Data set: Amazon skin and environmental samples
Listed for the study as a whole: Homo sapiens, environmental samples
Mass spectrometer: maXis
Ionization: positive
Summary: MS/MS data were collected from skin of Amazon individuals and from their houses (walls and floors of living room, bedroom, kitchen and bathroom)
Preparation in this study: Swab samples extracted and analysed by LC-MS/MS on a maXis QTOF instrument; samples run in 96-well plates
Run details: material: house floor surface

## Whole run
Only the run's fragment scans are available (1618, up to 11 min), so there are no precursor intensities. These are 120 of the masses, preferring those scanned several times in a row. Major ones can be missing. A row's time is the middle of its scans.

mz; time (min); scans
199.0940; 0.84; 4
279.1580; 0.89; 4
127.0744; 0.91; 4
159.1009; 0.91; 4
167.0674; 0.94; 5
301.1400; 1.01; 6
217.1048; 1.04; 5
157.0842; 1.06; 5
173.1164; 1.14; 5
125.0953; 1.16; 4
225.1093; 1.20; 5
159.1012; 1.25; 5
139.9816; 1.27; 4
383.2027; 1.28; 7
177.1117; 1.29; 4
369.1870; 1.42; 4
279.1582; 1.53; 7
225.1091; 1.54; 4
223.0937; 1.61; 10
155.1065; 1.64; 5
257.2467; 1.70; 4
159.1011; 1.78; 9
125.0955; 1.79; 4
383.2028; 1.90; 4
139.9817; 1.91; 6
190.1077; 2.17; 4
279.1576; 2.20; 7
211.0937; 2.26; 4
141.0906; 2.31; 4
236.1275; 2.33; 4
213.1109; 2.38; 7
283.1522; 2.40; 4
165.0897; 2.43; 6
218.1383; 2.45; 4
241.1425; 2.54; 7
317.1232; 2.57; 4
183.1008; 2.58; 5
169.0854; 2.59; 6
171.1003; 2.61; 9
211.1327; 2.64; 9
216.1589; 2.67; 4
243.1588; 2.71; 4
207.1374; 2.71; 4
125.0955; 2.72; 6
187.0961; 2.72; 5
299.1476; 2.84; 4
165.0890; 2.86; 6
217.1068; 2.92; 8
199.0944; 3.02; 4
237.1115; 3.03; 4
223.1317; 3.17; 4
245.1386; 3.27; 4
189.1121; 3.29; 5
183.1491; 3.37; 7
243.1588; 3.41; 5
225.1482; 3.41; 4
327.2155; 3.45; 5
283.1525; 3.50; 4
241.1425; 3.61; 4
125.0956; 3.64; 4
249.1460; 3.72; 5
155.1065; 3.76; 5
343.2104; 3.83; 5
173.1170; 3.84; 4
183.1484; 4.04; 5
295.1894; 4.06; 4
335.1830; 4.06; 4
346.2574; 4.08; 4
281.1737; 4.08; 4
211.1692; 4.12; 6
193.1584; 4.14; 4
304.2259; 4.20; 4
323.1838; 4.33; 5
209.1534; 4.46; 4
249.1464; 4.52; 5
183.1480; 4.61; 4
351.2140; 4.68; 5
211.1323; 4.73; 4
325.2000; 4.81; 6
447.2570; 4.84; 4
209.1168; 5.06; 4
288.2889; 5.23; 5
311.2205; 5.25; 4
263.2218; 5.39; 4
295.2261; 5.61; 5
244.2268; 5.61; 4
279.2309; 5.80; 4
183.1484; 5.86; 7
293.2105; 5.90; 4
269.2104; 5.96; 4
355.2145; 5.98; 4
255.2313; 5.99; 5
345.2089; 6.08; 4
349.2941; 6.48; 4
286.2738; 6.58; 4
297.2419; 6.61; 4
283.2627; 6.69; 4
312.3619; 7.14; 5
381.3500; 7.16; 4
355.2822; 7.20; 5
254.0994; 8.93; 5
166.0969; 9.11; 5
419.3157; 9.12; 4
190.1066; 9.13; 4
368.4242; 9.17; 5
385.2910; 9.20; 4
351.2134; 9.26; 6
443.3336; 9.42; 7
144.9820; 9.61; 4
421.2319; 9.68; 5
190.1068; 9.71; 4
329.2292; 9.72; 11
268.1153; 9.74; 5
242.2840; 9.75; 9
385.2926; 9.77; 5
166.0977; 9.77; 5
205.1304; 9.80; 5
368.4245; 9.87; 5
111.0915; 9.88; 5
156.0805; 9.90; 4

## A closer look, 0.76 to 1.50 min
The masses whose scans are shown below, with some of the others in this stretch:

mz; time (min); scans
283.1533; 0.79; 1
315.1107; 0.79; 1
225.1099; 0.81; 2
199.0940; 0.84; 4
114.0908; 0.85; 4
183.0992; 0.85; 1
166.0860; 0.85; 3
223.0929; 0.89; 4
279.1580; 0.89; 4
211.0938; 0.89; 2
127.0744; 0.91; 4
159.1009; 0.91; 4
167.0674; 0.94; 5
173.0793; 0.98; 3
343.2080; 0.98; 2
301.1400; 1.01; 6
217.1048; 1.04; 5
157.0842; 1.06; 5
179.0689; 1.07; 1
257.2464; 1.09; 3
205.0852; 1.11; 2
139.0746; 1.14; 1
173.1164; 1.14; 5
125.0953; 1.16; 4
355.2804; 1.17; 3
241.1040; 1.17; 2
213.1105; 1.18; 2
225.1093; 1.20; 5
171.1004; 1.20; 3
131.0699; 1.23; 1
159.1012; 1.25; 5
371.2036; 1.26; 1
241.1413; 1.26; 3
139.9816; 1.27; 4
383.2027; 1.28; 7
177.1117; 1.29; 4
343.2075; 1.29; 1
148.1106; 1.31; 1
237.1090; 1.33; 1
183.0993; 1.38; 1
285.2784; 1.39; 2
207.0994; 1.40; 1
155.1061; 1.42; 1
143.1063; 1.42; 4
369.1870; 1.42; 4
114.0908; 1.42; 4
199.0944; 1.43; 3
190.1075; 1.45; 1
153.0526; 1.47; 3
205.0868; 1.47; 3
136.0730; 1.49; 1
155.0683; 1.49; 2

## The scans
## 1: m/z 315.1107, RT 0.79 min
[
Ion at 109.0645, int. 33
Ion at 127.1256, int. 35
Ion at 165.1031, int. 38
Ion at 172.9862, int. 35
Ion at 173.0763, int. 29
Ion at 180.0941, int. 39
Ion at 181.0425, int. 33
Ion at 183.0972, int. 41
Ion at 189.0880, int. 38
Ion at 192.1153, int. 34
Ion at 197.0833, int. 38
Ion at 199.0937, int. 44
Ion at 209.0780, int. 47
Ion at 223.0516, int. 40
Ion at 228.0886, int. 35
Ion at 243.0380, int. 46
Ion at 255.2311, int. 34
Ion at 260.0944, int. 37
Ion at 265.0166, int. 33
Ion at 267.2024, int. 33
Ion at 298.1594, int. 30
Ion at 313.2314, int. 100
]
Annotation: Formula: undetermined. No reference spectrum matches.

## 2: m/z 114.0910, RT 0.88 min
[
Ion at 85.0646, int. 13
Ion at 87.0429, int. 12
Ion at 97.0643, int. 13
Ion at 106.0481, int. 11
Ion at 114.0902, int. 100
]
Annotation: The ion is C6H12NO+. Confidence 0.95.
Fragment ions: 85.0646: C5H9O+; 97.0643: C6H9O+; 114.0902: C6H12NO+ (precursor)

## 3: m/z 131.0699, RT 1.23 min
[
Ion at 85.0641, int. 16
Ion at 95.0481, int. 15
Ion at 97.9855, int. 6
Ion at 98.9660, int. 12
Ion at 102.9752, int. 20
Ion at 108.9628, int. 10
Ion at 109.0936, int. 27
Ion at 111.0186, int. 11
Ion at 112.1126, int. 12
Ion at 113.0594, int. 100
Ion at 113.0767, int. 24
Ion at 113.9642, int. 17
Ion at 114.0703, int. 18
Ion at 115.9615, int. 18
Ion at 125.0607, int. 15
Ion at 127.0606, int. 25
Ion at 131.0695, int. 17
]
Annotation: Ion C6H11O3+, likely [M+H]+ of C6H10O3; structure open.

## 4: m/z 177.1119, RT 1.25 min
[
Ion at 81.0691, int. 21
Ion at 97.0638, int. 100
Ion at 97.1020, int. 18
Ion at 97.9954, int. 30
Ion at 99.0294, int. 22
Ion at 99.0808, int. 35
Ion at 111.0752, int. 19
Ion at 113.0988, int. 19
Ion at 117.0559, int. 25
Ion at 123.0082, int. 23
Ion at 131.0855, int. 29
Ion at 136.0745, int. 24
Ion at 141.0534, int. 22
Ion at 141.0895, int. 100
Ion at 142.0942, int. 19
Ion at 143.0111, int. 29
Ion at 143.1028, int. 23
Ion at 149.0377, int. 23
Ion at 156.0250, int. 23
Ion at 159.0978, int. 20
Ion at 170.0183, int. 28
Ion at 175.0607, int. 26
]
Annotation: Ion C8H17O4+, likely [M+H]+ of C8H16O4; structure open. Some main peaks are unassigned, so the spectrum may be mixed.

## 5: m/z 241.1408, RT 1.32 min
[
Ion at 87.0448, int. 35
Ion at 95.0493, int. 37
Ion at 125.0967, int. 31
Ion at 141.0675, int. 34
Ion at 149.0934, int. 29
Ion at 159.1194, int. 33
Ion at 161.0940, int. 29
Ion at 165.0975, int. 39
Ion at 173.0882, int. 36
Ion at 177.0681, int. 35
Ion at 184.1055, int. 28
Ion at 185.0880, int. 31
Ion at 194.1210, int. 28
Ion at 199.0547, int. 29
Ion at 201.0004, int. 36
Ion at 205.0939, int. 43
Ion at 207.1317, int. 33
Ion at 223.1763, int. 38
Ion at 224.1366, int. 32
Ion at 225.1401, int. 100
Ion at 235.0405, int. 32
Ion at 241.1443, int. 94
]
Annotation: Fragments with one fitting formula: 87.0448 C4H7O2+. Formula: undetermined. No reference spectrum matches.

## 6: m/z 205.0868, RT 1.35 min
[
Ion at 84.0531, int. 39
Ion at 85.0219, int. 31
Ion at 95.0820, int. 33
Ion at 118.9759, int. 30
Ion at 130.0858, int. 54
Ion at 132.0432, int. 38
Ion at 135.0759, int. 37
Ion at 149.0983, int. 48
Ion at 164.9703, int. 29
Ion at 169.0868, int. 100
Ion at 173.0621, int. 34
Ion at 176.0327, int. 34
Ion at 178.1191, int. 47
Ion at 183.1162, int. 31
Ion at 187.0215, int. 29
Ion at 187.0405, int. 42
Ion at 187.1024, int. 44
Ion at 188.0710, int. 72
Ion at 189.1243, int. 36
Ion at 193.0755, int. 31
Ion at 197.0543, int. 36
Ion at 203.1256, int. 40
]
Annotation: Formula: undetermined. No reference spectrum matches.

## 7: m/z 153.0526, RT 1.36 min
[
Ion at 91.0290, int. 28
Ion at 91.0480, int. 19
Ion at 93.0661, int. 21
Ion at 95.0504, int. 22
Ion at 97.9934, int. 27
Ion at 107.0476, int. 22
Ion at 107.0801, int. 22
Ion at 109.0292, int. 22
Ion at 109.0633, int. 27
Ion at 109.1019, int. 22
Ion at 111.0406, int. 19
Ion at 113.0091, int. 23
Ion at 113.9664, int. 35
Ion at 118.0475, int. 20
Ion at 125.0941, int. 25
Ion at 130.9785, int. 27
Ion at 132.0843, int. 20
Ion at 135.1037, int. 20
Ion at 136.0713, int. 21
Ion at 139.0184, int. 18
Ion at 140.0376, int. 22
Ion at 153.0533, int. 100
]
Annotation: Ion formula probably C6H10NaO3+. This scan alone may not settle the call. Some main peaks are unassigned, so the spectrum may be mixed.

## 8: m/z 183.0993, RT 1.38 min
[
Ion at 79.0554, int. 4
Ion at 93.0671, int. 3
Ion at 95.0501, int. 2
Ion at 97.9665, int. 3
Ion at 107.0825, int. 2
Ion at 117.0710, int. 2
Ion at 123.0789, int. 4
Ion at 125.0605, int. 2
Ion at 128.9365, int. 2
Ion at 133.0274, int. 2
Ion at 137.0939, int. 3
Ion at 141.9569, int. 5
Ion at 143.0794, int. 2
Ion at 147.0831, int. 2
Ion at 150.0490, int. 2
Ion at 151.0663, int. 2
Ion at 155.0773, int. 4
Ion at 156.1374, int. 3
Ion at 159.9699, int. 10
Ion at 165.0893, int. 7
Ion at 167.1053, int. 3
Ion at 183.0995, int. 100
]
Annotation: Ion formula probably C6H11N6O+. This scan alone may not settle the call.

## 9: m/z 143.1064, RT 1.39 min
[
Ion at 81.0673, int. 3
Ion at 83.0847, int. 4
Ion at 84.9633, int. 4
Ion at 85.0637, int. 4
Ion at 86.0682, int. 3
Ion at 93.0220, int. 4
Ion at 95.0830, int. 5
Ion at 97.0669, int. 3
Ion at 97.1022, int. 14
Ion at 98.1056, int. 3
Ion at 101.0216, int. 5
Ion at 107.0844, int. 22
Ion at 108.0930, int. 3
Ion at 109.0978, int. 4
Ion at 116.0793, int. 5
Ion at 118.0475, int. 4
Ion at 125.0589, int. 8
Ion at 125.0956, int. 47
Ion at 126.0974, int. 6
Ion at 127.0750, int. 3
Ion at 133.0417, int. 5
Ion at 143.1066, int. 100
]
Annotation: The ion is C8H15O2+. This scan alone may not settle the call. Confidence 0.98.
Fragment ions: 83.0847: C6H11+; 97.1022: C7H13+; 125.0956: C8H13O+; 127.0750: C7H11O2+; 143.1066: C8H15O2+ (precursor)
Possible structures for C8H14O2 [M+H]+ (probability): 0.21 CCCC1CCCC(=O)O1; 0.08 4,6-dimethyloxepan-2-one, CC1COC(=O)CC(C)C1; 0.05 gamma-Octanolactone, CCCCC1CCC(=O)O1; 0.03 7-ethyloxepan-2-one, CCC1CCCCC(=O)O1; 0.63 not listed

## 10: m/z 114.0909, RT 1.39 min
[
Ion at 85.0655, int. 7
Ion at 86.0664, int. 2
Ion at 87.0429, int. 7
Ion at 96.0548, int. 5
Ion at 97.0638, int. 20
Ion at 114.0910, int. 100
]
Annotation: The ion is C6H12NO+. Confidence 0.92.
Fragment ions: 85.0655: C5H9O+; 97.0638: C6H9O+; 114.0910: C6H12NO+ (precursor)

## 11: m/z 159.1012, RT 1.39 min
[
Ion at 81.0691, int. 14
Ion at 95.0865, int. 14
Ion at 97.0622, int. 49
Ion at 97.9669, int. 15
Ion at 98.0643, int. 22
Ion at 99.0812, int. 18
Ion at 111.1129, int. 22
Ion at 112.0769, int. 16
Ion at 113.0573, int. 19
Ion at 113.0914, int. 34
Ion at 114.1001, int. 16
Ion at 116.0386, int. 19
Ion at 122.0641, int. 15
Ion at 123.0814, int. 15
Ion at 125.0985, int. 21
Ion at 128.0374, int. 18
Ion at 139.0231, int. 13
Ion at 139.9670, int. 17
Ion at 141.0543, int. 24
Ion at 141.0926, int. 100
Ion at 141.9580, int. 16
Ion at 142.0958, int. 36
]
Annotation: The ion is C8H15O3+. Some main peaks are unassigned, so the spectrum may be mixed.

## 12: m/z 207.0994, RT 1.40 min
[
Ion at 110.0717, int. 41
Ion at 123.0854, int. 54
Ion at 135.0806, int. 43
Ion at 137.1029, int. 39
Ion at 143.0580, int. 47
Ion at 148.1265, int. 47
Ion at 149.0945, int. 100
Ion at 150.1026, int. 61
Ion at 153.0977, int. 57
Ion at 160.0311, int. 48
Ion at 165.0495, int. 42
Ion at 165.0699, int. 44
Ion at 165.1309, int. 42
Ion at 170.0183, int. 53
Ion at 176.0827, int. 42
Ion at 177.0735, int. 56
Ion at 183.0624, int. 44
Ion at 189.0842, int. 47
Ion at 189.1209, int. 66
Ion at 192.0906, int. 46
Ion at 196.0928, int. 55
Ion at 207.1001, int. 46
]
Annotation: Ion formula probably C10H16NaO3+. Some main peaks are unassigned, so the spectrum may be mixed.

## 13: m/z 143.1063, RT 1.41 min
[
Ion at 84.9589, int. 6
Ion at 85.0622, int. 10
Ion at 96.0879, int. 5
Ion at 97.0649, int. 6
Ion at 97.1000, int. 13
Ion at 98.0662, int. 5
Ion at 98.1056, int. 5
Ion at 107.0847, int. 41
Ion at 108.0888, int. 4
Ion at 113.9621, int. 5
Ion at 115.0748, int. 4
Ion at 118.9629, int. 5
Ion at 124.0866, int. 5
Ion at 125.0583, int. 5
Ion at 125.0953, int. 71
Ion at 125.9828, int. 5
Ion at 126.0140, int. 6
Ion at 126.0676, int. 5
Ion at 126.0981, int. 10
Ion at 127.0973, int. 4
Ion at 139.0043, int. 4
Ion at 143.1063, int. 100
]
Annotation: Ion C8H15O2+, likely [M+H]+ of C8H14O2; structure open. This scan alone may not settle the call. Confidence 0.76.
Fragment ions: 97.0649: C6H9O+; 107.0847: C8H11+; 115.0748: C6H11O2+; 125.0953: C8H13O+; 143.1063: C8H15O2+ (precursor)
Possible structures for C8H14O2 [M+H]+ (probability): 0.16 CCCC1CCCC(=O)O1; 0.07 6,7-dimethyloxepan-2-one, CC1CCCC(=O)OC1C; 0.06 gamma-Octanolactone, CCCCC1CCC(=O)O1; 0.71 not listed

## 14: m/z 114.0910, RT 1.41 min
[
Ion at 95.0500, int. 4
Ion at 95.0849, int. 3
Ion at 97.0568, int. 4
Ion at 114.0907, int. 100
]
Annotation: The ion is C6H12NO+. This scan alone may not settle the call.

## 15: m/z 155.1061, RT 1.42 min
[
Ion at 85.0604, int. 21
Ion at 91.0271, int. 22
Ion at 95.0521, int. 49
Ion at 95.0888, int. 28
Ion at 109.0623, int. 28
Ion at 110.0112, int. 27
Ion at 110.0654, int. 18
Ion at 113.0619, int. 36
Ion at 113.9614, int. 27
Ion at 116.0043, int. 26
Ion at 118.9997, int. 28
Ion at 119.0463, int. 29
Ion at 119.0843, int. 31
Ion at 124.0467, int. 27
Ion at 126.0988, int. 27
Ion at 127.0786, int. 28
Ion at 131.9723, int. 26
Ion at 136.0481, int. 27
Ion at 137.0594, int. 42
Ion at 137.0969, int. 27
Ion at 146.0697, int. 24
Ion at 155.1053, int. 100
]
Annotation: Ion formula probably C9H15O2+. Some main peaks are unassigned, so the spectrum may be mixed.

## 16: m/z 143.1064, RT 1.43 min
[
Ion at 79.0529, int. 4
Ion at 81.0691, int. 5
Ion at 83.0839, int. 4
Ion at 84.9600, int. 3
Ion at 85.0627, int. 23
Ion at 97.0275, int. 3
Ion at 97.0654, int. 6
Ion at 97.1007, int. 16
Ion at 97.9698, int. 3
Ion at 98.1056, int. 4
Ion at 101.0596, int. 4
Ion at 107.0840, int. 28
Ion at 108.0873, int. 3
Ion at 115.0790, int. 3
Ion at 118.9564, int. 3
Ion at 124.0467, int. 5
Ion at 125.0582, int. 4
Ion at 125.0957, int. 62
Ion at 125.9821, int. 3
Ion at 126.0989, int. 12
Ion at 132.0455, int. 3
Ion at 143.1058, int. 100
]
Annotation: Ion C8H15O2+, likely [M+H]+ of C8H14O2; structure open. Confidence 0.75. Class: Lactones. This scan alone may not settle the call.
Fragment ions: 81.0691: C6H9+; 97.0654: C6H9O+; 97.1007: C7H13+; 101.0596: C5H9O2+; 125.0957: C8H13O+; 143.1058: C8H15O2+ (precursor)
Possible structures for C8H14O2 [M+H]+ (probability): 0.26 CCCC1CCCC(=O)O1; 0.11 gamma-Octanolactone, CCCCC1CCC(=O)O1; 0.09 4,6-dimethyloxepan-2-one, CC1COC(=O)CC(C)C1; 0.54 not listed

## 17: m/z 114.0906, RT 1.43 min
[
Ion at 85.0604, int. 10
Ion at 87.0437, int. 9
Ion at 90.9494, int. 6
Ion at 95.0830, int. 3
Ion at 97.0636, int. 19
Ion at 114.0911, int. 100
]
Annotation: Mass differences fit NH3 to 97.0636. Formula: undetermined. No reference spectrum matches.

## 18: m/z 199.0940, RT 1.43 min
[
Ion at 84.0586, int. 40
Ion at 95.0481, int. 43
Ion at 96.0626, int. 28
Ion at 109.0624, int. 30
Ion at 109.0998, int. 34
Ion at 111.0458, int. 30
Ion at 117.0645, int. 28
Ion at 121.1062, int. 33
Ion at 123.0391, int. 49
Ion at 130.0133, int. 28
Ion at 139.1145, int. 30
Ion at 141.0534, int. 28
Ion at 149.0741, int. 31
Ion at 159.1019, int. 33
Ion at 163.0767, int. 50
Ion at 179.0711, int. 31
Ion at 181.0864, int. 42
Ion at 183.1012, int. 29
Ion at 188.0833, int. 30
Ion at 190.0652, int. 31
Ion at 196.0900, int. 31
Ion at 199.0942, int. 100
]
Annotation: Ion formula probably C8H16NaO4+. Another ion of the same compound would help confirm this. Some main peaks are unassigned, so the spectrum may be mixed.

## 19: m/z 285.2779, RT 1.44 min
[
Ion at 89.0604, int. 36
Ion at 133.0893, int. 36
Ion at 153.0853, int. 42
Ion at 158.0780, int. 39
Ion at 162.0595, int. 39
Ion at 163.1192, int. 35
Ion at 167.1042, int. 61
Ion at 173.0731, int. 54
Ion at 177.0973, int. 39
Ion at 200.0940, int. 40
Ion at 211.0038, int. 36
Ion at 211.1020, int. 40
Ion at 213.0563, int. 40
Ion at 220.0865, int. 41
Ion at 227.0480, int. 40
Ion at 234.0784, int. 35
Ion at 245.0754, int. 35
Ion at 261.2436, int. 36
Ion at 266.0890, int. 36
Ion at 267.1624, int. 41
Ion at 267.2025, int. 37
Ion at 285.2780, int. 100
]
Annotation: Ion formula probably C18H37O2+. This scan alone may not settle the call. Some main peaks are unassigned, so the spectrum may be mixed.

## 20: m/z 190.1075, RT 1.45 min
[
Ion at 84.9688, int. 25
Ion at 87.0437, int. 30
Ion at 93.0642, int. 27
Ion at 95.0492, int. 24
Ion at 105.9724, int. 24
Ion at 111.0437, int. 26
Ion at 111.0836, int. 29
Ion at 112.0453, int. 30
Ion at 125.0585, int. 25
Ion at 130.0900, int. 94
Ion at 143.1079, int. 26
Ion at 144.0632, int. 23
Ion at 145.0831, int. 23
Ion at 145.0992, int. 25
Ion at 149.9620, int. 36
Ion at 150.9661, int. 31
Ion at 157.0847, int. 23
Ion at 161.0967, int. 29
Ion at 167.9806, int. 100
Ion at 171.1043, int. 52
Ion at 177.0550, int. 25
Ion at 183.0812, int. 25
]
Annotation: The ion is C8H16NO4+. Some main peaks are unassigned, so the spectrum may be mixed.

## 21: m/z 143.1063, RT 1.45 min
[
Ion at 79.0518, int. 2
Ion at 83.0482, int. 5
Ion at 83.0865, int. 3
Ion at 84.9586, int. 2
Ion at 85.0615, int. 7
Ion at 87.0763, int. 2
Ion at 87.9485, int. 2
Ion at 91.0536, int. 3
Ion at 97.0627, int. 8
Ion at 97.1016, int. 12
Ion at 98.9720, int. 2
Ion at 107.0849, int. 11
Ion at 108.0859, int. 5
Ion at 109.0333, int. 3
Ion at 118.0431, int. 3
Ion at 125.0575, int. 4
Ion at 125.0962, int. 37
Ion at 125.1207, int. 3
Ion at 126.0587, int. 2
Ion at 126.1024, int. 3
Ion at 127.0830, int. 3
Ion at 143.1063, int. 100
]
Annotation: Ion C8H15O2+, likely [M+H]+ of C8H14O2; structure open. This scan alone may not settle the call. Confidence 0.75.
Fragment ions: 83.0482: C5H7O+; 83.0865: C6H11+; 91.0536: C7H7+; 97.1016: C7H13+; 107.0849: C8H11+; 125.0962: C8H13O+; 143.1063: C8H15O2+ (precursor)
Possible structures for C8H14O2 [M+H]+ (probability): 0.26 CCCC1CCCC(=O)O1; 0.18 gamma-Octanolactone, CCCCC1CCC(=O)O1; 0.06 5-butan-2-yloxolan-2-one, CCC(C)C1CCC(=O)O1; 0.50 not listed

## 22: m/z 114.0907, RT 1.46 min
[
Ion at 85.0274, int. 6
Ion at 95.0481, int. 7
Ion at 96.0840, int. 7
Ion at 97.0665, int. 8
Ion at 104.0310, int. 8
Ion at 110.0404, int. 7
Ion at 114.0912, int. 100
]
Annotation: The ion is C6H12NO+. This scan alone may not settle the call.

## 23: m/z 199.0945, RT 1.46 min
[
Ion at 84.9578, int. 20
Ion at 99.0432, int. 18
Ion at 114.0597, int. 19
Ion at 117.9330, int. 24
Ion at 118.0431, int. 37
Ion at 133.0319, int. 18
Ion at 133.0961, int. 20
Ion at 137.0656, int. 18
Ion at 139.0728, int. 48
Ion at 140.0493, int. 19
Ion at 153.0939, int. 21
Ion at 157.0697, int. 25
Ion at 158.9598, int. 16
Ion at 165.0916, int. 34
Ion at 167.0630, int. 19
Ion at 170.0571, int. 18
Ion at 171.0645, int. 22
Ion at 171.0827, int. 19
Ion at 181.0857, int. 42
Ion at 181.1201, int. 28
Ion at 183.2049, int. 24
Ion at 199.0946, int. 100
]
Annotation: The ion is C8H16NaO4+. Another ion of the same compound would help confirm this. Some main peaks are unassigned, so the spectrum may be mixed.

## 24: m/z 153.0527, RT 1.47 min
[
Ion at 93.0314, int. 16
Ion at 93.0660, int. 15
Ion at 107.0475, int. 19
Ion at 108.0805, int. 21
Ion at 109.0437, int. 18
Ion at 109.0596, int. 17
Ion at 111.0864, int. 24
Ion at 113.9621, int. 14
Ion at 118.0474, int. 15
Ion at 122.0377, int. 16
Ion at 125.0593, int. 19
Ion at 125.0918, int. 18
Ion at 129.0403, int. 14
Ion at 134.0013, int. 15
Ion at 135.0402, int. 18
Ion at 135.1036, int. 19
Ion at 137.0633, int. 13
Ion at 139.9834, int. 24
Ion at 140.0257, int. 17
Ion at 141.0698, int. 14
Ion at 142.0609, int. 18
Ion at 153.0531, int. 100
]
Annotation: Ion formula probably C6H10NaO3+. This scan alone may not settle the call.

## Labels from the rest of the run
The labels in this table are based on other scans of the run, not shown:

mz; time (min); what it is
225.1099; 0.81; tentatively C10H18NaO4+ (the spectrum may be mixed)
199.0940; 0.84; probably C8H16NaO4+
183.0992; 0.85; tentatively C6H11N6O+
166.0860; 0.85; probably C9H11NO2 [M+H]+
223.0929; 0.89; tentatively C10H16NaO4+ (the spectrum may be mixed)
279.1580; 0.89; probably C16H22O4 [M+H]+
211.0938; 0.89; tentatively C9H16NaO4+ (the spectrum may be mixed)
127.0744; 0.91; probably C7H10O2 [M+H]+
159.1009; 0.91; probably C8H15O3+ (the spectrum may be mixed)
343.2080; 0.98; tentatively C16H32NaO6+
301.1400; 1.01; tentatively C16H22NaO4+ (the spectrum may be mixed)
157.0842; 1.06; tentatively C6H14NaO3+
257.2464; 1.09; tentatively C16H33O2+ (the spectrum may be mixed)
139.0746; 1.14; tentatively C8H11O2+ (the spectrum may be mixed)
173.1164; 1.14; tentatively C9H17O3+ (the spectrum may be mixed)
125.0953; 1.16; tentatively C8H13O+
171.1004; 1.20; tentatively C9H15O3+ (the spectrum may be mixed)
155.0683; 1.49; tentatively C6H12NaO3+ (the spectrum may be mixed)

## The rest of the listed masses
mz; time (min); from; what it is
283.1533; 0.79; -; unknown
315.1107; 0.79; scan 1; unknown
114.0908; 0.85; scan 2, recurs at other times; C6H12NO+ (perhaps background, or a peak's tail)
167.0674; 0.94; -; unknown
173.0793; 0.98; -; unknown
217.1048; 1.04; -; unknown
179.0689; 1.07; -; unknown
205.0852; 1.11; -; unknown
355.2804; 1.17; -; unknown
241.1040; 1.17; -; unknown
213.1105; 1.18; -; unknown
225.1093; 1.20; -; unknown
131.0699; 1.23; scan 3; probably C6H10O3 [M+H]+
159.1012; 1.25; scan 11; probably C8H15O3+ (the spectrum may be mixed)
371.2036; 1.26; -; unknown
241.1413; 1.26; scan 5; unknown
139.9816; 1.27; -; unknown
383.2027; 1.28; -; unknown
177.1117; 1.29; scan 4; probably C8H16O4 [M+H]+ (the spectrum may be mixed)
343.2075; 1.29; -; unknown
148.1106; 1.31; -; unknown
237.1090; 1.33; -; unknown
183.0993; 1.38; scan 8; tentatively C6H11N6O+
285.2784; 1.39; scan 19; tentatively C18H37O2+ (the spectrum may be mixed)
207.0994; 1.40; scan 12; tentatively C10H16NaO3+ (the spectrum may be mixed)
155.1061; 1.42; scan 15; tentatively C9H15O2+ (the spectrum may be mixed)
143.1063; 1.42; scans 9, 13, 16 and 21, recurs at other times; probably C8H14O2 [M+H]+ (perhaps background, or a peak's tail)
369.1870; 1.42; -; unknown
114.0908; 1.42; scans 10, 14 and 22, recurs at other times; C6H12NO+ (perhaps background, or a peak's tail)
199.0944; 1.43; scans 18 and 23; tentatively C8H16NaO4+ (the spectrum may be mixed)
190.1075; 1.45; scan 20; probably C8H16NO4+ (the spectrum may be mixed)
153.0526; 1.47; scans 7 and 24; tentatively C6H10NaO3+ (the spectrum may be mixed)
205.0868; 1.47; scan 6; unknown
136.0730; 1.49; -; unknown